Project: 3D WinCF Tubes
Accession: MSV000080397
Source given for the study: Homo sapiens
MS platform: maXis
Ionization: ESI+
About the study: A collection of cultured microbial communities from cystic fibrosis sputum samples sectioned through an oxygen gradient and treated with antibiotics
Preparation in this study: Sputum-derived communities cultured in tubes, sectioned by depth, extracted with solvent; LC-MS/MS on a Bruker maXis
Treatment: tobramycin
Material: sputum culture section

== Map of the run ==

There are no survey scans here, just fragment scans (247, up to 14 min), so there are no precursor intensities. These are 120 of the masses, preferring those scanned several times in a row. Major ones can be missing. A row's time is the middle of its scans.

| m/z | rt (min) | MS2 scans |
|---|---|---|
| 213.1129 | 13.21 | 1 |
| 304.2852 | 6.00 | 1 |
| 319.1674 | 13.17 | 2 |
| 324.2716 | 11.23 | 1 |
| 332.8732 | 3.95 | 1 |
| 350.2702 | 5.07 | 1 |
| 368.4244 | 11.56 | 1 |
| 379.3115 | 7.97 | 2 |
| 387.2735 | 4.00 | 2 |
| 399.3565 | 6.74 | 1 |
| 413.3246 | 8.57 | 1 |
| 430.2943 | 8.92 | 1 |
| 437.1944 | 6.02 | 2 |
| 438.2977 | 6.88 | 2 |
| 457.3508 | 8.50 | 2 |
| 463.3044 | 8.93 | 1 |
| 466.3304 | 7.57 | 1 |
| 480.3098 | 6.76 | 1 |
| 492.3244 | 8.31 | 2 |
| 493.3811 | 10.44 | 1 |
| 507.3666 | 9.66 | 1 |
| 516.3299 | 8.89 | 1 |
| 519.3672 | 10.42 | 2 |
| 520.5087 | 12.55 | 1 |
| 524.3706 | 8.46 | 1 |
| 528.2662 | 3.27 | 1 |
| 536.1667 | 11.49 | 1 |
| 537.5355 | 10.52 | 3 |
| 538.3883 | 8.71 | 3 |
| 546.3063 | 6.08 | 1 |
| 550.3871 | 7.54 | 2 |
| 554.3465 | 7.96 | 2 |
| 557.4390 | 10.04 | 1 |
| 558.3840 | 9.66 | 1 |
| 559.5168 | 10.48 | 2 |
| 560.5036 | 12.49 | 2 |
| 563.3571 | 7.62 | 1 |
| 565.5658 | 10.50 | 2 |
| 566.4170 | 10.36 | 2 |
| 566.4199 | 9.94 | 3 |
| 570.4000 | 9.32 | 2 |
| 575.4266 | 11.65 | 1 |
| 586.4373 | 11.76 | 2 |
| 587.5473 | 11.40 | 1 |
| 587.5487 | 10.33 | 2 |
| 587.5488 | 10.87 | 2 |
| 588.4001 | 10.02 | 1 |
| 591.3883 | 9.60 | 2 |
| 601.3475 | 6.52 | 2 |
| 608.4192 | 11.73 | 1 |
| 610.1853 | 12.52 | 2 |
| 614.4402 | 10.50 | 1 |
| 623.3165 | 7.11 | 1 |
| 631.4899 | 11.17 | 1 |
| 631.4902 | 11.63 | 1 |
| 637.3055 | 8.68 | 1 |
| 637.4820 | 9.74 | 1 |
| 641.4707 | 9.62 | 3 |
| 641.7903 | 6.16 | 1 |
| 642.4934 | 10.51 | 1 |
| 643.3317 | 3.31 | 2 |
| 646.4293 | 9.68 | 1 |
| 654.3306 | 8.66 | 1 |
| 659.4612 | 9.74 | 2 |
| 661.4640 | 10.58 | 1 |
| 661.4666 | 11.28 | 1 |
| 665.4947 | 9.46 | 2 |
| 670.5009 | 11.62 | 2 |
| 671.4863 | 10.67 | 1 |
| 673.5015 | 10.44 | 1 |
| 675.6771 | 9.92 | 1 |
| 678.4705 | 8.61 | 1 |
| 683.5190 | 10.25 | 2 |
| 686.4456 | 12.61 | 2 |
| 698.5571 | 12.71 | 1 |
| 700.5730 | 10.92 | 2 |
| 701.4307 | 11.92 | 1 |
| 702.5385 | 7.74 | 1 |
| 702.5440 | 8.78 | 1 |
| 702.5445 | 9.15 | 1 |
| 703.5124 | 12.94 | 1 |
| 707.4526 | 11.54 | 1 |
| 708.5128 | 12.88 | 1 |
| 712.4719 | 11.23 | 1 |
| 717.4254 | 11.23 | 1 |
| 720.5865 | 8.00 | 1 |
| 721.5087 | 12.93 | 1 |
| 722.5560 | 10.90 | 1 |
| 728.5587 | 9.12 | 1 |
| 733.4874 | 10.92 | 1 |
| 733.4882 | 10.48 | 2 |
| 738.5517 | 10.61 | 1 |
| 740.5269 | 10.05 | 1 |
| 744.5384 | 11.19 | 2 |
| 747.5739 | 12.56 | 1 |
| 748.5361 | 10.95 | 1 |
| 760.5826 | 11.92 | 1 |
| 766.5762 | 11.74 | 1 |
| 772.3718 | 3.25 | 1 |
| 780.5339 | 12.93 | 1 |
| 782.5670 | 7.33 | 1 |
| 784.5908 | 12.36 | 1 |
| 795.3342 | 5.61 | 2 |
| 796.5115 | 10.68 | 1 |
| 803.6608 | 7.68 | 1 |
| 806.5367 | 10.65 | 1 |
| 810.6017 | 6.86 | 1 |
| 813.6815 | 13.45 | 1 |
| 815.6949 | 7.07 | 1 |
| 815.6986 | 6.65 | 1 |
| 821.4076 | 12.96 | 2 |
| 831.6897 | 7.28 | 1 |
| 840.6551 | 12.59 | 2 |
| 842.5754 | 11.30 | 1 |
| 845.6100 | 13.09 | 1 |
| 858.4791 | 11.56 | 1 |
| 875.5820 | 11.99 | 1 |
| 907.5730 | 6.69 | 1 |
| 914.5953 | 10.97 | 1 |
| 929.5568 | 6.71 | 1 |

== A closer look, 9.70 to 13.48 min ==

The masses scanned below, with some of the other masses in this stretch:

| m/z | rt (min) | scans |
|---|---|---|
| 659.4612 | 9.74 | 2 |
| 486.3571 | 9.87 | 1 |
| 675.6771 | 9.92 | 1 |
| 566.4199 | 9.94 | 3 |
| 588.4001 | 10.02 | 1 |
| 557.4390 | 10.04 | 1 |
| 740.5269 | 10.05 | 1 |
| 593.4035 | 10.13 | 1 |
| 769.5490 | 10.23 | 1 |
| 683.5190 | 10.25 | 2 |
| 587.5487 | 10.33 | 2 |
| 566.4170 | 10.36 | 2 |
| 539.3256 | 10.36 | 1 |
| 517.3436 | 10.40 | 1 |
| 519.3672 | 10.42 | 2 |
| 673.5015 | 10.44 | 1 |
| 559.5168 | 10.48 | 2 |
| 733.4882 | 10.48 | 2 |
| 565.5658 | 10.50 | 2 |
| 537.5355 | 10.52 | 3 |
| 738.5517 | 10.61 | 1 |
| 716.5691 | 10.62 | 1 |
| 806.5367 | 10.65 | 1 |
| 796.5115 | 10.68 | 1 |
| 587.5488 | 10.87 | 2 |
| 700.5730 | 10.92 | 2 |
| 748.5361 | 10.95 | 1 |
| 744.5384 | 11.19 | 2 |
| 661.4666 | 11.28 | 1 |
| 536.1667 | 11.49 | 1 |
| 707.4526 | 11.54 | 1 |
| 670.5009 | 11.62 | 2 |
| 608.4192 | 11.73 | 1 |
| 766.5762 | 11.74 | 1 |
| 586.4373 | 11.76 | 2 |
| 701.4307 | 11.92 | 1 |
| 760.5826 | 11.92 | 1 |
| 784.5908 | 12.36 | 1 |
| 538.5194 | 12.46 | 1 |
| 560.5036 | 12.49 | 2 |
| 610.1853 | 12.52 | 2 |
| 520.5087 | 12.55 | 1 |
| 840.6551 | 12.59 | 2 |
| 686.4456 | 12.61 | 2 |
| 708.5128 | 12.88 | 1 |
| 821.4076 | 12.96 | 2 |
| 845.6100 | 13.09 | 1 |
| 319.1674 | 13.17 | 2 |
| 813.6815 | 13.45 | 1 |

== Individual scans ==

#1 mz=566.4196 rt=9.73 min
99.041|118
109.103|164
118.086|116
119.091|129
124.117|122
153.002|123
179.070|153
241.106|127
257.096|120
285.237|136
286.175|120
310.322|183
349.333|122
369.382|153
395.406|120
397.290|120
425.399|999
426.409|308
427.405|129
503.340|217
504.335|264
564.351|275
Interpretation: Ion formula probably C29H61NO7P+.

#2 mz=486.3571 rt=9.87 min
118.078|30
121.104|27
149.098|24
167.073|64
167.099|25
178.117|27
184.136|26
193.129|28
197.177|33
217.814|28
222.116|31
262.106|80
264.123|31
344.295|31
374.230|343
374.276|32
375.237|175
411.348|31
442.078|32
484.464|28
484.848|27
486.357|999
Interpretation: Ion formula probably C28H49NNaO4+. Another ion of the same compound would help confirm this.
Annotated peaks: 486.357 precursor; 411.348 C25H47O4+ (loss of C3H2NNa); 374.230 C20H33NNaO4+ (loss of C8H16); 344.295 C23H38NO+ (loss of C5H11NaO3)

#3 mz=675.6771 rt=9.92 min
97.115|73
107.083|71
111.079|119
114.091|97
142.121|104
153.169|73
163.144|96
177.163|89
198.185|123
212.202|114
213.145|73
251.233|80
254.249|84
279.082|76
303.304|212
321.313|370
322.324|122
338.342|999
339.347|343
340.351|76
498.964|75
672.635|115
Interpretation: Ion formula probably C44H87N2O2+. A better scan would help confirm this.
Annotated peaks: 338.342 C22H44NO+; 321.313 C22H41O+; 303.304 C22H39+; 198.185 C12H24NO+; 177.163 C13H21+; 163.144 C7H19N2O2+; 142.121 C8H16NO+; 114.091 C6H12NO+; 111.079 C7H11O+

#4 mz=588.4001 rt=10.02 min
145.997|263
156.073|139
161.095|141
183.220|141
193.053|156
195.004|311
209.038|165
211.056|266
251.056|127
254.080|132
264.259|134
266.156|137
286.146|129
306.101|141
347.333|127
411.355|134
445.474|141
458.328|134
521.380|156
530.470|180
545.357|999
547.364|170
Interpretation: Ion formula probably C29H60NNaO7P+. Another ion of the same compound would help confirm this.

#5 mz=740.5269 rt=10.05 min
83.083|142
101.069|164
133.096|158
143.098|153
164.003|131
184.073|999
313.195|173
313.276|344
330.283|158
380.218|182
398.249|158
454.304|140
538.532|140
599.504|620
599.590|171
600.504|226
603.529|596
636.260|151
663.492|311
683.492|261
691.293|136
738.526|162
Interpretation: Ion formula probably C41H75NO8P+. Class: Glycerophospholipids.
Annotated peaks: 663.492 C36H72O8P+ (loss of C5H3N); 599.504 C39H67O4+ (loss of C2H8NO4P); 538.532 C38H68N+; 313.195 C24H25+

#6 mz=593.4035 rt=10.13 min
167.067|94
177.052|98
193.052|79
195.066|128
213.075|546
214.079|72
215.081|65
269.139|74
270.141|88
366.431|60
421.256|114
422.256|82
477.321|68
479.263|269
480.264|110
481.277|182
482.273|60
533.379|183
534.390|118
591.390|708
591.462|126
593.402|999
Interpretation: Composition C32H58NaO8+; not identified further.
Annotated peaks: 593.402 precursor; 533.379 C30H54NaO6+ (loss of C2H4O2); 481.277 C24H42NaO8+ (loss of C8H16); 479.263 C24H40NaO8+ (loss of C8H18); 477.321 C26H46NaO6+ (loss of C6H12O2); 421.256 C22H38NaO6+ (loss of C10H20O2); 269.139 C14H21O5+; 213.075 C10H13O5+; 177.052 C8H10NaO3+; 167.067 C7H12NaO3+

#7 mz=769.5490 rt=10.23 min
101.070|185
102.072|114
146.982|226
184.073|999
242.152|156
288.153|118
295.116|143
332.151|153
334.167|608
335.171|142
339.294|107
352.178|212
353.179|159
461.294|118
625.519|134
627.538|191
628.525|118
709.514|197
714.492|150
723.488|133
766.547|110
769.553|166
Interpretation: Ion formula probably C42H78N2O8P+.
Annotated peaks: 769.553 precursor; 723.488 C41H72O8P+ (loss of CH6N2); 709.514 C41H74O7P+ (loss of CH4N2O); 628.525 C40H70NO4+ (loss of C2H8NO4P); 461.294 C19H46N2O8P+; 146.982 C4H4O4P+; 101.070 C4H9N2O+

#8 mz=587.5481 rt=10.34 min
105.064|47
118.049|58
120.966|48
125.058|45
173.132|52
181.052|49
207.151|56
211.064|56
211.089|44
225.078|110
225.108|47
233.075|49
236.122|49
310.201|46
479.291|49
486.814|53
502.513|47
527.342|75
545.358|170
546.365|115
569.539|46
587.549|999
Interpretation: Composition C36H72N2NaO2+; not identified further. Another ion of the same compound would help confirm this.

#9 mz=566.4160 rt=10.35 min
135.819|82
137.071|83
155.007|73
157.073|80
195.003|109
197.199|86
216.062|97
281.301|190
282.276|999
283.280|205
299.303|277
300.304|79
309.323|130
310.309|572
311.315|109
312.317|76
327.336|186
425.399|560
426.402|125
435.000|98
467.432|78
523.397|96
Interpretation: [M+H]+ of LPE 24:0, C29H60NO7P (rule-based lipid annotation).
Annotated peaks: 425.399 C27H53O3+ (loss of C2H8NO4P); 310.309 C20H40NO+; 282.276 C18H36NO+; 216.062 C5H15NO6P+

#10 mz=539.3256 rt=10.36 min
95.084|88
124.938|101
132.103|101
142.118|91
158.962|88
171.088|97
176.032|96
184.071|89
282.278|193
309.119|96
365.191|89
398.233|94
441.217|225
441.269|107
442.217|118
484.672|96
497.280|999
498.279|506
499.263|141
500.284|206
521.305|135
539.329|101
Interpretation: Ion formula probably C31H49NaO4P+. Another ion of the same compound would help confirm this.

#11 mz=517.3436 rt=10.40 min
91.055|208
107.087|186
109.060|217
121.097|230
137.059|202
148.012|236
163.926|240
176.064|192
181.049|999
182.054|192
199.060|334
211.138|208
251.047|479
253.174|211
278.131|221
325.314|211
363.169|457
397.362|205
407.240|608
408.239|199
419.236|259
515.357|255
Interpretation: Composition C31H50O4P+; not identified further. A better scan would help confirm this. Some main peaks are unassigned, so the spectrum may be mixed.

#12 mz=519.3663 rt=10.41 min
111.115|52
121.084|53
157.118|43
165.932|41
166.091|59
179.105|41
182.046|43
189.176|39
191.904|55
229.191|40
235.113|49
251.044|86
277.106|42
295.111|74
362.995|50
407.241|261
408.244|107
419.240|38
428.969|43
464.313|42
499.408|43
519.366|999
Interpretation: Ion formula probably C29H52NaO6+. A better scan would help confirm this.

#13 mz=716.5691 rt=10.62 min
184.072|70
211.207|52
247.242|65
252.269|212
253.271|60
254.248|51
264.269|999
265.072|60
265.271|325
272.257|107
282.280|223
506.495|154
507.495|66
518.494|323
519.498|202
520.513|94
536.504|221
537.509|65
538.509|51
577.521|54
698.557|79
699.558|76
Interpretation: Ion C40H78NO9+, likely [M+H]+ of C40H77NO9; structure open. Class: Sphingolipids.
Annotated peaks: 698.557 C40H76NO8+ (loss of H2O); 577.521 C37H69O4+ (loss of C3H9NO5); 536.504 C34H66NO3+ (loss of C6H12O6); 518.494 C34H64NO2+ (loss of C6H14O7); 506.495 C33H64NO2+; 282.280 C18H36NO+; 272.257 C16H34NO2+; 264.269 C18H34N+; 254.248 C16H32NO+; 252.269 C17H34N+; 247.242 C18H31+; 211.207 C14H27O+

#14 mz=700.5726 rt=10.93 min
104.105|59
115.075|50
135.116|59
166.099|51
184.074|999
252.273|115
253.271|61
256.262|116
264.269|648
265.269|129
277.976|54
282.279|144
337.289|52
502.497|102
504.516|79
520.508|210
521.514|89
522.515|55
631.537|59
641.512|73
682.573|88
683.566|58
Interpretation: [M+H]+ of HexCer 18:1;O2/16:0, C40H77NO8 (rule-based lipid annotation). Double-bond positions are not determined.
Annotated peaks: 520.508 C34H66NO2+ (loss of C6H12O6); 504.516 C34H66NO+ (loss of C6H12O7); 502.497 C34H64NO+ (loss of C6H14O7); 337.289 C25H37+; 282.279 C18H36NO+; 264.269 C18H34N+; 256.262 C16H34NO+; 135.116 C10H15+; 115.075 C6H11O2+

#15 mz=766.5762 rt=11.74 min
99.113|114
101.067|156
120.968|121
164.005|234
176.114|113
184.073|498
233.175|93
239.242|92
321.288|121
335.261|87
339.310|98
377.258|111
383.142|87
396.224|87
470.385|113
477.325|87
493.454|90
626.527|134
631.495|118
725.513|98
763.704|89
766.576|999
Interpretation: [M+H]+ of PC O-36:5, C44H80NO7P (rule-based lipid annotation).
Annotated peaks: 766.576 precursor; 626.527 C37H73NO4P+ (loss of C7H8O3); 233.175 C12H25O4+; 120.968 C2H2O4P+

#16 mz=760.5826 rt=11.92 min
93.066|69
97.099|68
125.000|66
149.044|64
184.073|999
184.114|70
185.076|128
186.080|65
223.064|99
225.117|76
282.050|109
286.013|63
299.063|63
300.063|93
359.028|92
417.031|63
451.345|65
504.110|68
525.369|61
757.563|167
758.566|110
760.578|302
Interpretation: Level 3: PC 34:1 | C42H82NO8P | [M+H]+.
Annotated peaks: 760.578 precursor; 149.044 C5H9O5+; 125.000 C2H6O4P+

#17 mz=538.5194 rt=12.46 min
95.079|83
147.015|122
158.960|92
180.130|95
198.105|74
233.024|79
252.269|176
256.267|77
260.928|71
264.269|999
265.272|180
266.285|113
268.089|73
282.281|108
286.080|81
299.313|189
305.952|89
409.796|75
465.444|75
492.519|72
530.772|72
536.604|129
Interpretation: Level 3: Cer 18:1;O2/16:0 | C34H67NO3 | [M+H]+.
Annotated peaks: 266.285 C18H36N+; 264.269 C18H34N+; 252.269 C17H34N+

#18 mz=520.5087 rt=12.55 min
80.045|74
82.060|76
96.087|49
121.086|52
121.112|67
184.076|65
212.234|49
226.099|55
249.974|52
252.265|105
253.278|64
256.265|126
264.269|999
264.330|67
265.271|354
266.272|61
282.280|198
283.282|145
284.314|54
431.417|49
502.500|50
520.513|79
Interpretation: Level 3: Cer 18:1;O2/16:0 | C34H67NO3 | [M+H-H2O]+.
Annotated peaks: 520.513 precursor; 502.500 C34H64NO+ (loss of H2O); 282.280 C18H36NO+; 264.269 C18H34N+

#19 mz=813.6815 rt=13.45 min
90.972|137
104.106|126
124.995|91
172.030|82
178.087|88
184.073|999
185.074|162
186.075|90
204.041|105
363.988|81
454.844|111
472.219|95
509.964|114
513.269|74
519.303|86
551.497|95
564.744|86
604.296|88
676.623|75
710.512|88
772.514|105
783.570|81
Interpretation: sphingomyelin; SM 42:2;O2; C47H93N2O6P; [M+H]+. Sum composition; the individual chains are not resolved.
Annotated peaks: 204.041 C7H11NO4P+; 178.087 C10H12NO2+; 104.106 C5H14NO+

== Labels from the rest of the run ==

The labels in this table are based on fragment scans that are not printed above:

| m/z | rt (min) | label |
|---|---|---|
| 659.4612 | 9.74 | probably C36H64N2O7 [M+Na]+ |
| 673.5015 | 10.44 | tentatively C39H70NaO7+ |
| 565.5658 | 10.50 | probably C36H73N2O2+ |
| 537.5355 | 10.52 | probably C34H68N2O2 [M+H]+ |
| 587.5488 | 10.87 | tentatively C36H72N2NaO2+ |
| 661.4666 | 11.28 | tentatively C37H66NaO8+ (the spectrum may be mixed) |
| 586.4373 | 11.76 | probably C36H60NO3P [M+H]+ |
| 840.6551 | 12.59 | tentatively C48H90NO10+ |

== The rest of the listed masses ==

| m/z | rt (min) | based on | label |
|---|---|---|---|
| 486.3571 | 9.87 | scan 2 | tentatively C28H49NNaO4+ |
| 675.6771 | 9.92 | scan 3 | tentatively C44H87N2O2+ |
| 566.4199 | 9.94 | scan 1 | tentatively C29H61NO7P+ |
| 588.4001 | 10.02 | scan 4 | tentatively C29H60NNaO7P+ |
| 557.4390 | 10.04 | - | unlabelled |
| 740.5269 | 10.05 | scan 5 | tentatively C41H75NO8P+ |
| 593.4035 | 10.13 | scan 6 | C32H58NaO8+ |
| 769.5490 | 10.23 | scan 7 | tentatively C42H78N2O8P+ |
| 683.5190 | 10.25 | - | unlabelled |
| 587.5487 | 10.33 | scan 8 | probably C36H72N2NaO2+ |
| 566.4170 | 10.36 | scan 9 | LPE 24:0, C29H60NO7P [M+H]+ |
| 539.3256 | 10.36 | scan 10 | tentatively C31H49NaO4P+ |
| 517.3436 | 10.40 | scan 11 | probably C31H50O4P+ (the spectrum may be mixed) |
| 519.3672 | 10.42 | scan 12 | tentatively C29H52NaO6+ |
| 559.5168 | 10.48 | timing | probably [M+Na]+ of the molecule that gives 537.5355 (C34H68N2O2) |
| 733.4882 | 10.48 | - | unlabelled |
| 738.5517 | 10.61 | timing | probably [M+Na]+ of the molecule that gives 716.5691 (C40H77NO9) |
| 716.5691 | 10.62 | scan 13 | probably C40H77NO9 [M+H]+ |
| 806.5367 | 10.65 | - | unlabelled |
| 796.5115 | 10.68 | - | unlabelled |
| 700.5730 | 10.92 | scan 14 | HexCer 18:1;O2/16:0, C40H77NO8 [M+H]+ |
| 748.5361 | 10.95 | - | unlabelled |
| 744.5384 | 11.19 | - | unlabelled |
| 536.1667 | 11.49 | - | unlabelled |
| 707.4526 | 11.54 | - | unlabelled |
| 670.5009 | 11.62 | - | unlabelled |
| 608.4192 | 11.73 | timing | probably [M+Na]+ of the molecule that gives 586.4373 (C36H60NO3P) |
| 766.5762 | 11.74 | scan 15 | PC O-36:5, C44H80NO7P [M+H]+ |
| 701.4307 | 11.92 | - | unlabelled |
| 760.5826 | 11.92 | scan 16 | PC 34:1, C42H82NO8P [M+H]+ |
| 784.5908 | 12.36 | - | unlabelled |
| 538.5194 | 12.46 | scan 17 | Cer 18:1;O2/16:0, C34H67NO3 [M+H]+ |
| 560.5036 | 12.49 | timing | probably [M+Na]+ of the molecule that gives 538.5194 (Cer 18:1;O2/16:0) |
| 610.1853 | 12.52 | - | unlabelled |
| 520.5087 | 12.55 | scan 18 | Cer 18:1;O2/16:0, C34H67NO3 [M+H-H2O]+ |
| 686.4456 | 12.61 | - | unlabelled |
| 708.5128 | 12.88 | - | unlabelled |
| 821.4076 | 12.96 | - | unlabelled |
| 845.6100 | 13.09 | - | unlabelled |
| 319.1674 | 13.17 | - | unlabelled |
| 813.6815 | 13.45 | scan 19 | SM 42:2;O2, C47H93N2O6P [M+H]+ |

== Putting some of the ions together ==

- At 10.52 min, 2 masses probably come from one molecule, C34H68N2O2: 537.5355 [M+H]+ and 559.5168 [M+Na]+.
- At 10.62 min, 2 masses probably come from one molecule, C40H77NO9: 716.5691 [M+H]+ and 738.5517 [M+Na]+.
- At 11.76 min, 2 masses probably come from one molecule, C36H60NO3P: 586.4373 [M+H]+ and 608.4192 [M+Na]+.
- At 12.46 min, 2 masses probably come from one molecule, Cer 18:1;O2/16:0 (C34H67NO3): 538.5194 [M+H]+ and 560.5036 [M+Na]+.